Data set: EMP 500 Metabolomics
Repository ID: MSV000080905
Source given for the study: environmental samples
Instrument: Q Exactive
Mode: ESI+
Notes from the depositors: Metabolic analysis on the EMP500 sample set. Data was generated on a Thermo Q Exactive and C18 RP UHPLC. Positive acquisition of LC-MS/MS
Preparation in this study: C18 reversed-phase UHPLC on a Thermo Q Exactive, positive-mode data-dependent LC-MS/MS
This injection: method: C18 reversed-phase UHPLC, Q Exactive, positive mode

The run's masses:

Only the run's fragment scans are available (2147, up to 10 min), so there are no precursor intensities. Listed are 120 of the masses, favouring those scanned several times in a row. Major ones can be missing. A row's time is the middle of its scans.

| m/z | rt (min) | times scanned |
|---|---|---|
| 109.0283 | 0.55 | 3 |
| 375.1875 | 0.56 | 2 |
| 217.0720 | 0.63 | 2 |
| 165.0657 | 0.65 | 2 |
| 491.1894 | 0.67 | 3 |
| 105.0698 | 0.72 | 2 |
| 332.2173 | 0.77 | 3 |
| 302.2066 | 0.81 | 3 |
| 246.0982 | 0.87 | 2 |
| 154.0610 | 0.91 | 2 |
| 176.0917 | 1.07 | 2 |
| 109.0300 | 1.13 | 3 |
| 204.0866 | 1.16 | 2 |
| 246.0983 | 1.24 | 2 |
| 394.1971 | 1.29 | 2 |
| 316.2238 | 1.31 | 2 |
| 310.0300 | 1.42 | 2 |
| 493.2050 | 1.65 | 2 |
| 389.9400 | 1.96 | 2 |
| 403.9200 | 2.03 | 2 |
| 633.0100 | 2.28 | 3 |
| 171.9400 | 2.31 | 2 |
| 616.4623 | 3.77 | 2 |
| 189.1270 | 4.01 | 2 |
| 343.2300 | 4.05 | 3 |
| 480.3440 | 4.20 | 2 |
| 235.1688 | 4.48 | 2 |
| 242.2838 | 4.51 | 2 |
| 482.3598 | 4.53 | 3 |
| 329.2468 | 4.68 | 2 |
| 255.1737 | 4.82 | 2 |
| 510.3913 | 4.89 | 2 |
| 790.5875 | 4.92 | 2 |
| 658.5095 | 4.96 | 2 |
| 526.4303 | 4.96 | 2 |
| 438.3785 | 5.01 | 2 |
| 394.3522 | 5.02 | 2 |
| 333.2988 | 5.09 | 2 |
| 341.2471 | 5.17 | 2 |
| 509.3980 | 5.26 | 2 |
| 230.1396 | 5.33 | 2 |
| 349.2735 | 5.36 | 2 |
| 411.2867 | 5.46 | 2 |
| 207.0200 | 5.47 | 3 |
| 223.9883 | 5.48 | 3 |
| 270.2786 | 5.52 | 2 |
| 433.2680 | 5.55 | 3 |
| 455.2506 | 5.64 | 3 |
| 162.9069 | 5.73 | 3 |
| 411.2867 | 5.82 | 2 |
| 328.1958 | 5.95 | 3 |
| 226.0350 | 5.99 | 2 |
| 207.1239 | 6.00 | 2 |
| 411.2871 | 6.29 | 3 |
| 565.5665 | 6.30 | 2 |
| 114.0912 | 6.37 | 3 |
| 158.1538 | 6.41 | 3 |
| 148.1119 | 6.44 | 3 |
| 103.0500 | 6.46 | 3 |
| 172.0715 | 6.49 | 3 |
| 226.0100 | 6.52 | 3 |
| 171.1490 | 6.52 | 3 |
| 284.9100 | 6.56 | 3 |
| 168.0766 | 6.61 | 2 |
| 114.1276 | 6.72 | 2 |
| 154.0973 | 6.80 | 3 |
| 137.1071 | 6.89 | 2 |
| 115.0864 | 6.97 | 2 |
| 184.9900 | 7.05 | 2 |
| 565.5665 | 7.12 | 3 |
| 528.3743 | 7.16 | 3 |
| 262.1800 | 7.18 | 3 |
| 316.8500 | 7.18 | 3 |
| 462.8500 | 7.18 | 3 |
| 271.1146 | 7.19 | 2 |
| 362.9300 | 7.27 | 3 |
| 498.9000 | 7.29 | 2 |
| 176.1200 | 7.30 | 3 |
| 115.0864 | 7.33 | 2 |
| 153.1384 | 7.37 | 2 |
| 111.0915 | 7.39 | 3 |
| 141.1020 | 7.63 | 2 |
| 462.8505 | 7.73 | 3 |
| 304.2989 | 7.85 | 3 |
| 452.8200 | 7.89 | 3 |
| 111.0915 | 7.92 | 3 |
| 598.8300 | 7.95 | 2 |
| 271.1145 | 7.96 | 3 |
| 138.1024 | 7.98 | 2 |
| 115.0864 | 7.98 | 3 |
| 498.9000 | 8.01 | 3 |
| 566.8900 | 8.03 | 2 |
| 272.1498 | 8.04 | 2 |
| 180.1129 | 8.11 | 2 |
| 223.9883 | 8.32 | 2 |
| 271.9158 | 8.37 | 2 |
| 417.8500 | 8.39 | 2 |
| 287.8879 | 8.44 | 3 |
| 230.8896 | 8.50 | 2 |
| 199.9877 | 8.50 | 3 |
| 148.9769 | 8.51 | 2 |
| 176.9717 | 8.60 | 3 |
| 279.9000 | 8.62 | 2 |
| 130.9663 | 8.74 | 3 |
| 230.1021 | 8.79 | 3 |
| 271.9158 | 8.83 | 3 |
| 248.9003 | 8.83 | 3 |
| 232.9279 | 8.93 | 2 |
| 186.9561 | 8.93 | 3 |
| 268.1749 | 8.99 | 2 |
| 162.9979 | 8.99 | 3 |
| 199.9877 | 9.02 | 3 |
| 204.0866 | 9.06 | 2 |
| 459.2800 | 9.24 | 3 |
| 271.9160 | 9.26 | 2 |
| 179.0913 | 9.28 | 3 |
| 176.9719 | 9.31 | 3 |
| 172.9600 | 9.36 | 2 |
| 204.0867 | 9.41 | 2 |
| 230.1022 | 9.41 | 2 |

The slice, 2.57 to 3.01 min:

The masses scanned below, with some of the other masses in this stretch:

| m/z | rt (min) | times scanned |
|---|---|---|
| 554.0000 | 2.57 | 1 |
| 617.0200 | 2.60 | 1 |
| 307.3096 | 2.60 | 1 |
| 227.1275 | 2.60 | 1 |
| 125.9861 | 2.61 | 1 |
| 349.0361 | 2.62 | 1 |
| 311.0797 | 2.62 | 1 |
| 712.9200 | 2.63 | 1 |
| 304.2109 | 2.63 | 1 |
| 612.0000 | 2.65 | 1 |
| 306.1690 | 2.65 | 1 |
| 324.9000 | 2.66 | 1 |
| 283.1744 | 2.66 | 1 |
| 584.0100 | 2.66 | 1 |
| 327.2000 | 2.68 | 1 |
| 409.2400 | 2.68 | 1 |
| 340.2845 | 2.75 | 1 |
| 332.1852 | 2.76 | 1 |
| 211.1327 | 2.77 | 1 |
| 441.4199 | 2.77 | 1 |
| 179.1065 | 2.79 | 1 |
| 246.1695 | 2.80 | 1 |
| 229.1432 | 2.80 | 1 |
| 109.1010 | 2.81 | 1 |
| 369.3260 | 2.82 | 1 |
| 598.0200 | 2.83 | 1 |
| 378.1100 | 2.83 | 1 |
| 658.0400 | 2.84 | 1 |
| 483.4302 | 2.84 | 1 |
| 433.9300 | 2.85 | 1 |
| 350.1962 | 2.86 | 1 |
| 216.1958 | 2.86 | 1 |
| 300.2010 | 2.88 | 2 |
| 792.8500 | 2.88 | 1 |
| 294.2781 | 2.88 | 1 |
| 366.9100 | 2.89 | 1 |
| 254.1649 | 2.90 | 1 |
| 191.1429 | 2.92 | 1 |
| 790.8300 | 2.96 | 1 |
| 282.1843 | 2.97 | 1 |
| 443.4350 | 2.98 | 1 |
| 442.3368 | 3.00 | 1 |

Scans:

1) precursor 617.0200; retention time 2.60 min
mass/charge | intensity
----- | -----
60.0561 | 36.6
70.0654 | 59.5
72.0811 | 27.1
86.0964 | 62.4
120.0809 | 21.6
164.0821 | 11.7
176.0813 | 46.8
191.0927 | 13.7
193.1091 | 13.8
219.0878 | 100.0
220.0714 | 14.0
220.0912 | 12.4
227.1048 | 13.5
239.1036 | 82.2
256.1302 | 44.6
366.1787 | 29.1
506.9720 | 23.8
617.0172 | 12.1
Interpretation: Fragments with one fitting formula: 120.0809 C8H10N+, 86.0964 C5H12N+, 72.0811 C4H10N+, 70.0654 C4H8N+. Formula: undetermined. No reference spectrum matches.

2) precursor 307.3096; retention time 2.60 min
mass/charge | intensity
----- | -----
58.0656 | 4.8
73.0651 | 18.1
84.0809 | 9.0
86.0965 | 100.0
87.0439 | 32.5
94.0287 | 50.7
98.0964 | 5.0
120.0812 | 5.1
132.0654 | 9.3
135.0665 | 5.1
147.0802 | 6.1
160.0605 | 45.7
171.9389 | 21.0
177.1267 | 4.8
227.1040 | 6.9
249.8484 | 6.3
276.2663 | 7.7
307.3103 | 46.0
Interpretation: Fragments with one fitting formula: 98.0964 C6H12N+, 94.0287 C5H4NO+, 87.0439 C4H7O2+, 86.0965 C5H12N+, 84.0809 C5H10N+, 73.0651 C4H9O+. Formula: undetermined. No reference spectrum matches.

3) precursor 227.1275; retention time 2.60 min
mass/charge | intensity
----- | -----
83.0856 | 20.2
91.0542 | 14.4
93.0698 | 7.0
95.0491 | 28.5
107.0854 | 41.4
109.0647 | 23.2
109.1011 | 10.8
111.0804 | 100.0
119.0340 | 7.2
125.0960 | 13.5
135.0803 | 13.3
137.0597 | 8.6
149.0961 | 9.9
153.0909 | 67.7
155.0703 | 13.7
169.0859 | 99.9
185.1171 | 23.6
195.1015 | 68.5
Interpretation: Ion formula C12H19O4+; adduct and structure open.
Assigned peaks: 195.1015: C11H15O3+ (CH4O lost); 185.1171: C10H17O3+ (C2H2O lost); 169.0859: C9H13O3+ (C3H6O lost); 155.0703: C8H11O3+ (C4H8O lost); 153.0909: C9H13O2+ (C3H6O2 lost); 149.0961: C10H13O+ (C2H6O3 lost); 137.0597: C8H9O2+ (C4H10O2 lost); 135.0803: C9H11O+ (C3H8O3 lost); 125.0960: C8H13O+; 119.0340: C4H7O4+; 111.0804: C7H11O+; 109.1011: C8H13+; 109.0647: C7H9O+; 107.0854: C8H11+; 95.0491: C6H7O+; 93.0698: C7H9+; 91.0542: C7H7+; 83.0856: C6H11+

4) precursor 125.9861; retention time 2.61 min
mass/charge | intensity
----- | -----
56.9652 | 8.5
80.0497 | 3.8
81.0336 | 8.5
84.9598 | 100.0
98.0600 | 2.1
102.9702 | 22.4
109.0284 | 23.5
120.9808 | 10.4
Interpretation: Reads as calcium adduct ion (CaC3H4NO2+).

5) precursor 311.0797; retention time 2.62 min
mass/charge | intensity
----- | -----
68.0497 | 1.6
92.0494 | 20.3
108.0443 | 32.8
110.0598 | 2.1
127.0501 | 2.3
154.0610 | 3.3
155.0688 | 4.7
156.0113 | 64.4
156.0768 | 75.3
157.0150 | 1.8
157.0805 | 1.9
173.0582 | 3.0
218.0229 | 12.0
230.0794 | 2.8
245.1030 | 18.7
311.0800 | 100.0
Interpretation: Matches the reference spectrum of Sulfadimethoxine. Formula C12H14N4O4S, ion [M+H]+, structure COc1cc(NS(=O)(=O)c2ccc(N)cc2)nc(OC)n1. Ambiguous: Sulfadoxine (COc1ncnc(NS(=O)(=O)c2ccc(N)cc2)c1OC) fits too.
Assigned peaks: 311.0800: precursor; 245.1030: C12H13N4O2+ (H2O2S lost); 218.0229: C6H8N3O4S+ (C6H7N lost); 156.0768: C6H10N3O2+; 156.0113: C6H6NO2S+; 154.0610: C6H8N3O2+; 127.0501: C5H7N2O2+; 110.0598: C6H8NO+; 108.0443: C6H6NO+; 92.0494: C6H6N+

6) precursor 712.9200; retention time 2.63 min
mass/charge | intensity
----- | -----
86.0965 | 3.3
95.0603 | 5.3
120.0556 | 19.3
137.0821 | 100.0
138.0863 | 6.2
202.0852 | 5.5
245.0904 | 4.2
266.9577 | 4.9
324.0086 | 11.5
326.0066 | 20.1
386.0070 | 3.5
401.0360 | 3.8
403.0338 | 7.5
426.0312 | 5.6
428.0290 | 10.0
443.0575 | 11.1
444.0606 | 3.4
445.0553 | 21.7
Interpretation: Fragments with one fitting formula: 137.0821 C6H9N4+, 120.0556 C6H6N3+, 95.0603 C5H7N2+. Formula: undetermined. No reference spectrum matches.

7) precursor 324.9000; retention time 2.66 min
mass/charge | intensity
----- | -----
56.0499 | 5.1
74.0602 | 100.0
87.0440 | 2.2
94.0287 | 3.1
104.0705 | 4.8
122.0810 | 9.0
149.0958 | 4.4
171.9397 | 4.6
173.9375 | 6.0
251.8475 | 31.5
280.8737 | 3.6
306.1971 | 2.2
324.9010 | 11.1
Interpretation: Fragments with one fitting formula: 122.0810 C4H12NO3+, 74.0602 C3H8NO+, 56.0499 C3H6N+. Formula: undetermined. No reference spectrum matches.

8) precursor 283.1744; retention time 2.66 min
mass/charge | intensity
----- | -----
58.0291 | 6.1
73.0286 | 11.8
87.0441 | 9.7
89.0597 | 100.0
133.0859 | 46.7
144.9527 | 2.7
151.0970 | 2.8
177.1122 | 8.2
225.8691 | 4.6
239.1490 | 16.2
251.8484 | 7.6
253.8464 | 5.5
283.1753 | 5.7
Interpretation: Hexaethylene glycol, C12H26O7, [M+H]+, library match (level 2). SMILES OCCOCCOCCOCCOCCOCCO.
Assigned peaks: 283.1753: precursor; 239.1490: C10H23O6+ (C2H4O lost); 177.1122: C8H17O4+ from *CCOCCOCCOCCO; 151.0970: C6H15O4+ from *OCCOCCOCCO; 133.0859: C6H13O3+ from *CCOCCOCCO; 89.0597: C4H9O2+ from *CCOCCO; 87.0441: C4H7O2+

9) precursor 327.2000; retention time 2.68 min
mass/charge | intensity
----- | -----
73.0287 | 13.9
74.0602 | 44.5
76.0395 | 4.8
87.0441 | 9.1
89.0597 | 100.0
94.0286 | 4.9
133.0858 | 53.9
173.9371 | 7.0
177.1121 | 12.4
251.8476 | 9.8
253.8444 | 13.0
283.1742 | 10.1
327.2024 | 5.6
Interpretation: [M+H]+ of C14H30O8, probably heptaethylene glycol, OCCOCCOCCOCCOCCOCCOCCO.
Candidates for C14H30O8 [M+H]+, with the chance of each: 0.71 heptaethylene glycol, OCCOCCOCCOCCOCCOCCOCCO; 0.29 other
Assigned peaks: 327.2024: precursor; 283.1742: C12H27O7+ (C2H4O lost); 177.1121: C8H17O4+ from *CCOCCOCCOCCO; 133.0858: C6H13O3+ from *CCOCCOCCO; 89.0597: C4H9O2+ from *CCOCCO; 87.0441: C4H7O2+; 73.0287: C3H5O2+

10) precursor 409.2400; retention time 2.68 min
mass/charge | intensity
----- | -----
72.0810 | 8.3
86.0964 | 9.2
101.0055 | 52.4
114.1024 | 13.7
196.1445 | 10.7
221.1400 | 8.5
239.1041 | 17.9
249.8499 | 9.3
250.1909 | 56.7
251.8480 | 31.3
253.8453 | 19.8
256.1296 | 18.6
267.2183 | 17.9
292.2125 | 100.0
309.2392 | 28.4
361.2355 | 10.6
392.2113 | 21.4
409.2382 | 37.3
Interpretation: Fragments with one fitting formula: 114.1024 C5H12N3+, 86.0964 C5H12N+, 72.0810 C4H10N+. Formula: undetermined. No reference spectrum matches.

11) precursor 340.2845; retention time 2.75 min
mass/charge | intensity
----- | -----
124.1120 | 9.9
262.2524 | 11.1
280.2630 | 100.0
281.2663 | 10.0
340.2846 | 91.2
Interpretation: Neutral losses: C2H4O2 to 280.2630. Formula candidates: C20H38NO3+ 0.84. Top candidate: [M+H]+ of C20H37NO3. Under C20H38NO3+: assigned product ions: 280.2630 C18H34NO+, 262.2524 C18H32N+, 124.1120 C8H14N+. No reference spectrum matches.

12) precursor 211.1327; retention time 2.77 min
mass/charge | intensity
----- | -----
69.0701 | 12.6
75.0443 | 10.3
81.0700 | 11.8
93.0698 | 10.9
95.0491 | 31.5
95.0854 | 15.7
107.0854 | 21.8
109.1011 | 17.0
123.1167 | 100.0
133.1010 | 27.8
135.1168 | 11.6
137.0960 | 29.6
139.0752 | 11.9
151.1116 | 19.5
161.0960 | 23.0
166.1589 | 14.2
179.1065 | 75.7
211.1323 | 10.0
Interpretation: Ion formula C12H19O3+; adduct and structure open.
Assigned peaks: 211.1323: precursor; 179.1065: C11H15O2+ (CH4O lost); 161.0960: C11H13O+; 151.1116: C10H15O+ (C2H4O2 lost); 139.0752: C8H11O2+ (C4H8O lost); 137.0960: C9H13O+ (C3H6O2 lost); 135.1168: C10H15+ (C2H4O3 lost); 133.1010: C10H13+ (C2H6O3 lost); 123.1167: C9H15+ (C3H4O3 lost); 109.1011: C8H13+; 107.0854: C8H11+; 95.0854: C7H11+; 95.0491: C6H7O+; 93.0698: C7H9+; 81.0700: C6H9+; 75.0443: C3H7O2+; 69.0701: C5H9+

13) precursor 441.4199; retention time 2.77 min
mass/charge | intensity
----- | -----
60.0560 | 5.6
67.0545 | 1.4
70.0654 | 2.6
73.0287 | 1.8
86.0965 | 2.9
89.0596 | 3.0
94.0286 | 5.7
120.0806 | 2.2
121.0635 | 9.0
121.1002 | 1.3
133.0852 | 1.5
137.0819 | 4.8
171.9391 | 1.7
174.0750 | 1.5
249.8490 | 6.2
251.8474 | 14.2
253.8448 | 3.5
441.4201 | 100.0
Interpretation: Fragments with one fitting formula: 120.0806 C8H10N+, 94.0286 C5H4NO+, 89.0596 C4H9O2+, 86.0965 C5H12N+, 73.0287 C3H5O2+, 70.0654 C4H8N+, 67.0545 C5H7+. Formula: undetermined. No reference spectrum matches.

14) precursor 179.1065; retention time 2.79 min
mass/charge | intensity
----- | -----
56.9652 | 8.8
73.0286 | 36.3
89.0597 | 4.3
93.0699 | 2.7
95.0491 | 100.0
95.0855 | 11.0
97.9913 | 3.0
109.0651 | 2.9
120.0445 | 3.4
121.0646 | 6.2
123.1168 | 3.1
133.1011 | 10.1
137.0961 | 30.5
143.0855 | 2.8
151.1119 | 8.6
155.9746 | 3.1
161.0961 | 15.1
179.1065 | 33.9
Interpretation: Ion formula C11H15O2+; adduct and structure open.
Assigned peaks: 179.1065: precursor; 161.0961: C11H13O+ (H2O lost); 151.1119: C10H15O+ (CO lost); 137.0961: C9H13O+ (C2H2O lost); 133.1011: C10H13+ (CH2O2 lost); 121.0646: C8H9O+ (C3H6O lost); 95.0855: C7H11+ (C4H4O2 lost); 95.0491: C6H7O+ (C5H8O lost); 73.0286: C3H5O2+

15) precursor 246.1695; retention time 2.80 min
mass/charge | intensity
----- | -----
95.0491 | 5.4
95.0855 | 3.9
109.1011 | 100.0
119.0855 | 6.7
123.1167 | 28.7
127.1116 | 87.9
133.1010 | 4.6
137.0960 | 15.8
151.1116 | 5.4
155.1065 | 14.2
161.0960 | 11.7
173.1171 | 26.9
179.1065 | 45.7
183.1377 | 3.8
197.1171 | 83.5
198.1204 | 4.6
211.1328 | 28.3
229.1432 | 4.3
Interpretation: Ion formula C12H24NO4+; adduct and structure open.
Assigned peaks: 229.1432: C12H21O4+ (NH3 lost); 211.1328: C12H19O3+ (H2O + NH3 lost); 197.1171: C11H17O3+; 179.1065: C11H15O2+; 173.1171: C9H17O3+ (C3H7NO lost); 161.0960: C11H13O+; 155.1065: C9H15O2+ (C3H9NO2 lost); 151.1116: C10H15O+; 137.0960: C9H13O+; 133.1010: C10H13+; 127.1116: C8H15O+; 123.1167: C9H15+; 119.0855: C9H11+; 109.1011: C8H13+; 95.0491: C6H7O+

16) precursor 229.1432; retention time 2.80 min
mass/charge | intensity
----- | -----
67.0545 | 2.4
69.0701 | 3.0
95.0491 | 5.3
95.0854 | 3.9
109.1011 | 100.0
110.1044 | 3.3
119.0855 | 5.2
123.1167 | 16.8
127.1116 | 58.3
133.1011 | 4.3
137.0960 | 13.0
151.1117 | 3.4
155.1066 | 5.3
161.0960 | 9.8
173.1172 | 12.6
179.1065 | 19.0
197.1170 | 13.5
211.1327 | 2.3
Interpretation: Likely formula C12H20O4 ([M+H]+, ion C12H21O4+).
Assigned peaks: 197.1170: C11H17O3+ (CH4O lost); 179.1065: C11H15O2+; 173.1172: C9H17O3+ (C3H4O lost); 161.0960: C11H13O+; 155.1066: C9H15O2+ (C3H6O2 lost); 137.0960: C9H13O+ (C3H8O3 lost); 133.1011: C10H13+; 127.1116: C8H15O+; 123.1167: C9H15+; 119.0855: C9H11+; 109.1011: C8H13+; 95.0491: C6H7O+

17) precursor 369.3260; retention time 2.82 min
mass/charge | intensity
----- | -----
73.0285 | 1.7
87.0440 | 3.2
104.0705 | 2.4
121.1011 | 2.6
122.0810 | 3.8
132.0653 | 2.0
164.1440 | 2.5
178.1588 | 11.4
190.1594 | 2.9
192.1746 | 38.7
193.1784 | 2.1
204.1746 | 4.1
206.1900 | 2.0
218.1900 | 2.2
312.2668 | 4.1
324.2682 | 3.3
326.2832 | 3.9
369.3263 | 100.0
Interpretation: Likely formula C25H40N2 ([M+H]+, ion C25H41N2+).
Candidates for C25H40N2 [M+H]+, with the chance of each: 0.13 Haliclonadiamine, C1=CC2C(CC3CCCCC32)NCCCNC2CC3CCCCC3C2C=C1; 0.87 other
Assigned peaks: 369.3263: precursor; 326.2832: C23H36N+ (C2H5N lost); 324.2682: C23H34N+ (C2H7N lost); 218.1900: C15H24N+; 206.1900: C14H24N+; 204.1746: C14H22N+; 192.1746: C13H22N+; 190.1594: C13H20N+; 178.1588: C12H20N+; 164.1440: C11H18N+; 121.1011: C9H13+

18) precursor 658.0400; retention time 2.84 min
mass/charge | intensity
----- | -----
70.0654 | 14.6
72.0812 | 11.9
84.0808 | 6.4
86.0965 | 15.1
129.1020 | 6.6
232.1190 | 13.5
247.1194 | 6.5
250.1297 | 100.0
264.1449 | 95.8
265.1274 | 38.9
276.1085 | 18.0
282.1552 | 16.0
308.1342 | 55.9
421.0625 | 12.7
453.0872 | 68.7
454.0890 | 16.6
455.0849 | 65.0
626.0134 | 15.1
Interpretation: Neutral losses: CH4O to 626.0134. Fragments with one fitting formula: 86.0965 C5H12N+, 84.0808 C5H10N+, 72.0812 C4H10N+, 70.0654 C4H8N+. Formula: undetermined. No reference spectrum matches.

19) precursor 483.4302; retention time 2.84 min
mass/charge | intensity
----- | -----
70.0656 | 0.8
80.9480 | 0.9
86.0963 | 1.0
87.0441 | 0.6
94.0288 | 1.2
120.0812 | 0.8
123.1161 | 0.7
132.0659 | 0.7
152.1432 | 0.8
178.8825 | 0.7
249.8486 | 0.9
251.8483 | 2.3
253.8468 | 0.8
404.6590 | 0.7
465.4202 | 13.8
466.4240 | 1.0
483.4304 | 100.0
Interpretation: Ion formula C32H55N2O+; adduct and structure open.
Candidates for C32H54N2O [M+H]+, with the chance of each: 0.09 arenosclerin A, OC1C=CC=CCCCCCCC2CN3CCC=CCCCCCCC4CC(CN(C1)C4)C2CC3; 0.06 arenosclerin E, OC1C=CC=CC=CCCC2CN3CCCCCCCCCCCCC4CC(CN(C1)C4)C2CC3; 0.85 other
Assigned peaks: 483.4304: precursor; 465.4202: C32H53N2+ (H2O lost); 152.1432: C10H18N+; 123.1161: C9H15+; 120.0812: C8H10N+; 94.0288: C5H4NO+; 86.0963: C5H12N+; 70.0656: C4H8N+

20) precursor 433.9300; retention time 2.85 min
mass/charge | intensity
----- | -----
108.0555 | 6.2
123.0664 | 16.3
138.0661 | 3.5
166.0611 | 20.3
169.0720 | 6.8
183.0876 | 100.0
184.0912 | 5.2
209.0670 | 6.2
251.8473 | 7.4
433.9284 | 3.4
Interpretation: Fragments with one fitting formula: 169.0720 C6H9N4O2+, 123.0664 C5H7N4+, 108.0555 C5H6N3+. Formula: undetermined. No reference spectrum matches.

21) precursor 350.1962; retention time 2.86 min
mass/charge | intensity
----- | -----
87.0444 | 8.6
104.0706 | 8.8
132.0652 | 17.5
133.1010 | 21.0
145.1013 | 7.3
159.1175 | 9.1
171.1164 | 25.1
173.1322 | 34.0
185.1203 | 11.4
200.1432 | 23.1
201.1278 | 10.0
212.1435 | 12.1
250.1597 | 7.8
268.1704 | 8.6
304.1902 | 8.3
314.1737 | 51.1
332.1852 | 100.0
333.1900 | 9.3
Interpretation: Likely formula C19H27NO5 ([M+H]+, ion C19H28NO5+).
Assigned peaks: 332.1852: C19H26NO4+ (H2O lost); 314.1737: C19H24NO3+ (2 H2O lost); 304.1902: C18H26NO3+ (CH2O2 lost); 268.1704: C18H22NO+; 250.1597: C18H20N+; 212.1435: C15H18N+; 201.1278: C14H17O+; 200.1432: C14H18N+; 185.1203: C13H15N+•; 173.1322: C13H17+; 171.1164: C13H15+; 159.1175: C12H15+; 145.1013: C11H13+; 133.1010: C10H13+; 132.0652: C5H10NO3+; 104.0706: C4H10NO2+; 87.0444: C4H7O2+

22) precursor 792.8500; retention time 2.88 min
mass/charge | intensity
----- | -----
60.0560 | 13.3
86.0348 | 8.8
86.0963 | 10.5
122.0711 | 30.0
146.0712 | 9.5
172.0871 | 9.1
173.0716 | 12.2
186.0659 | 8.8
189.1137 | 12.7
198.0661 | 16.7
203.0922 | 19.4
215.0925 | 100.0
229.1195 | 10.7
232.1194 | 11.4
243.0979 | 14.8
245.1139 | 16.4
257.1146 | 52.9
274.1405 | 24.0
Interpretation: Fragments with one fitting formula: 146.0712 C8H8N3+, 122.0711 C6H8N3+, 86.0963 C5H12N+. Formula: undetermined. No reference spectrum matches.

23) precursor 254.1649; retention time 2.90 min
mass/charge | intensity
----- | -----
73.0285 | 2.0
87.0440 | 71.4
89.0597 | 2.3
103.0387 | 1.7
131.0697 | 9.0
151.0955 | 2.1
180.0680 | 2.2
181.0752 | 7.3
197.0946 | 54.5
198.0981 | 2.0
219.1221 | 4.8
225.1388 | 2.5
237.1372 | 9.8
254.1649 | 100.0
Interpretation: Ion formula probably C15H25OS+. The selected precursor is its M+1 isotope peak.

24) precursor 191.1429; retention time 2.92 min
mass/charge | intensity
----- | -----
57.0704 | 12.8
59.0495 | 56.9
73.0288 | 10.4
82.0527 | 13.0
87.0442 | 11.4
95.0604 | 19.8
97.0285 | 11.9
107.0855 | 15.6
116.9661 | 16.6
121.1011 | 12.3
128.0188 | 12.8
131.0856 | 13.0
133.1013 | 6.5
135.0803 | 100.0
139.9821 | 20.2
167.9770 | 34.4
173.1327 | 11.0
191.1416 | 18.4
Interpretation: Ion formula C13H19O+; adduct and structure open.
Assigned peaks: 191.1416: precursor; 173.1327: C13H17+ (H2O lost); 135.0803: C9H11O+ (C4H8 lost); 133.1013: C10H13+ (C3H6O lost); 131.0856: C10H11+ (C3H8O lost); 121.1011: C9H13+ (C4H6O lost); 107.0855: C8H11+ (C5H8O lost); 59.0495: C3H7O+; 57.0704: C4H9+

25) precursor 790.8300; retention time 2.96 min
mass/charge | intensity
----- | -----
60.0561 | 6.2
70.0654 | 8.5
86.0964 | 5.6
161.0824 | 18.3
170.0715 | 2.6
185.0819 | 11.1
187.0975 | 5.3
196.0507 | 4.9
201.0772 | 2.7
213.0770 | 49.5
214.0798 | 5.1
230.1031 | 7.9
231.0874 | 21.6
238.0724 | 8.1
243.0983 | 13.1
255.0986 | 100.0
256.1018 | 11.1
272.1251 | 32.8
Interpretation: Fragments with one fitting formula: 86.0964 C5H12N+, 70.0654 C4H8N+. Formula: undetermined. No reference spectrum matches.

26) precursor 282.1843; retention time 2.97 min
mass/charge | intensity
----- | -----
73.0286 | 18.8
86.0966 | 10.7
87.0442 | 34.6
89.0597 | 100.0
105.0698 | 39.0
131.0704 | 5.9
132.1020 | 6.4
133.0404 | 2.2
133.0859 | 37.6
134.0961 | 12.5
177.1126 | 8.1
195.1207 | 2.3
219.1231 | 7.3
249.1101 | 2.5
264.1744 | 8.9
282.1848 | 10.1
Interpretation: Ion formula probably C19H24NO+. This ion alone may not settle the call. Much of the strong signal is not assigned to this ion.

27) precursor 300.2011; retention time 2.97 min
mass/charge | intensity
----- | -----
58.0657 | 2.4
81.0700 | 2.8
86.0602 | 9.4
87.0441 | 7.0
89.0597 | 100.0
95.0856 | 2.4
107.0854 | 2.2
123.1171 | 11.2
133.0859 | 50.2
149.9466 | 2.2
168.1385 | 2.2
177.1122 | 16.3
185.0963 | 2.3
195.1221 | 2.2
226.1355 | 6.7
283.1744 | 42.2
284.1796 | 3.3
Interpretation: Hexaethylene glycol, OCCOCCOCCOCCOCCOCCO; C12H26O7, [M+NH4]+. No standard was run.
Candidates for C12H26O7 [M+NH4]+, with the chance of each: 0.92 Hexaethylene glycol, OCCOCCOCCOCCOCCOCCO; 0.08 other
Assigned peaks: 283.1744: C12H27O7+ (NH3 lost); 133.0859: C6H13O3+ from *CCOCCOCCO; 123.1171: C9H15+; 89.0597: C4H9O2+ from *CCOCCO; 87.0441: C4H7O2+

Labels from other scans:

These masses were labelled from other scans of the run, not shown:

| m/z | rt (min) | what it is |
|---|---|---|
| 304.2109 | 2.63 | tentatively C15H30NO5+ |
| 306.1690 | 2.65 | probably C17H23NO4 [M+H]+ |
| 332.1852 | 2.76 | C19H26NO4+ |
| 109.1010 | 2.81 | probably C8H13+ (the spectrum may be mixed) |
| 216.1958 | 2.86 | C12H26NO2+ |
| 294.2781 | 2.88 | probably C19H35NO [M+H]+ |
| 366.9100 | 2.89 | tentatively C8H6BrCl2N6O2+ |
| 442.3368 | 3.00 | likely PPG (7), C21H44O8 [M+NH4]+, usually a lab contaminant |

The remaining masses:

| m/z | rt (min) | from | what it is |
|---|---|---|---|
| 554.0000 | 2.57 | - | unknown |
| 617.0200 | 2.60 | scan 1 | unknown |
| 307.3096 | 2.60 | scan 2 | unknown |
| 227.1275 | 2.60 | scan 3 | C12H19O4+ |
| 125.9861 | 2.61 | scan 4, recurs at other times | probably a calcium adduct ion (perhaps background, or a peak's tail) |
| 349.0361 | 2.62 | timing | probably [M+K]+ of the molecule that gives 311.0797 (putatively Sulfadimethoxine or an isomer), often an added standard |
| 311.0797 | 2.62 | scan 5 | putatively Sulfadimethoxine or an isomer, C12H14N4O4S [M+H]+, often an added standard |
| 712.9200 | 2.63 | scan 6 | unknown |
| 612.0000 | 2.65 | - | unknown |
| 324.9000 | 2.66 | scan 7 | unknown |
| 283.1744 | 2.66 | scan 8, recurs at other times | putatively Hexaethylene glycol, C12H26O7 [M+H]+, usually a lab contaminant (perhaps background, or a peak's tail) |
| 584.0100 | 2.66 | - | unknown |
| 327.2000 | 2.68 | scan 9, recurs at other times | likely heptaethylene glycol, C14H30O8 [M+H]+, usually a lab contaminant (perhaps background, or a peak's tail) |
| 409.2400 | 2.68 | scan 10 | unknown |
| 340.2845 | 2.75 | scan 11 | unknown |
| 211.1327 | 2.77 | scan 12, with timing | probably [M+H-H2O]+ of the molecule that gives 229.1432 (C12H20O4) |
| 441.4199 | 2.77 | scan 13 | unknown |
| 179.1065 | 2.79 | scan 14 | C11H15O2+ |
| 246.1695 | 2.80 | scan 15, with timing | probably [M+NH4]+ of the molecule that gives 229.1432 (C12H20O4) |
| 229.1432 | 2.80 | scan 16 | probably C12H20O4 [M+H]+ |
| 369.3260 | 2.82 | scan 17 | probably C25H40N2 [M+H]+ |
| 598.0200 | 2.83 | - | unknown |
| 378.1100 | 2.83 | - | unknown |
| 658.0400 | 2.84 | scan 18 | unknown |
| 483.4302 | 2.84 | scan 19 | C32H55N2O+ |
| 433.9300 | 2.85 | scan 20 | unknown |
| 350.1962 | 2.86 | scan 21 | probably C19H27NO5 [M+H]+ |
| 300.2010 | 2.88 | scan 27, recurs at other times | Hexaethylene glycol, C12H26O7 [M+NH4]+, usually a lab contaminant (perhaps background, or a peak's tail) |
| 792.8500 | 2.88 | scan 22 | unknown |
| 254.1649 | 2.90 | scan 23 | perhaps an isotope peak of C15H25OS+ |
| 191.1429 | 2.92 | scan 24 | C13H19O+ |
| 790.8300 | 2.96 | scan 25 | unknown |
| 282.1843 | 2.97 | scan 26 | tentatively C19H24NO+ (the spectrum may be mixed) |
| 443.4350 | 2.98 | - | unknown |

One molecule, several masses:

- At 2.62 min, 2 masses probably come from one molecule, putatively Sulfadimethoxine or an isomer (C12H14N4O4S), often an added standard: 311.0797 [M+H]+ and 349.0361 [M+K]+.
- At 2.80 min, 3 masses probably come from one molecule, C12H20O4: 229.1432 [M+H]+, 246.1695 [M+NH4]+ and 211.1327 [M+H-H2O]+.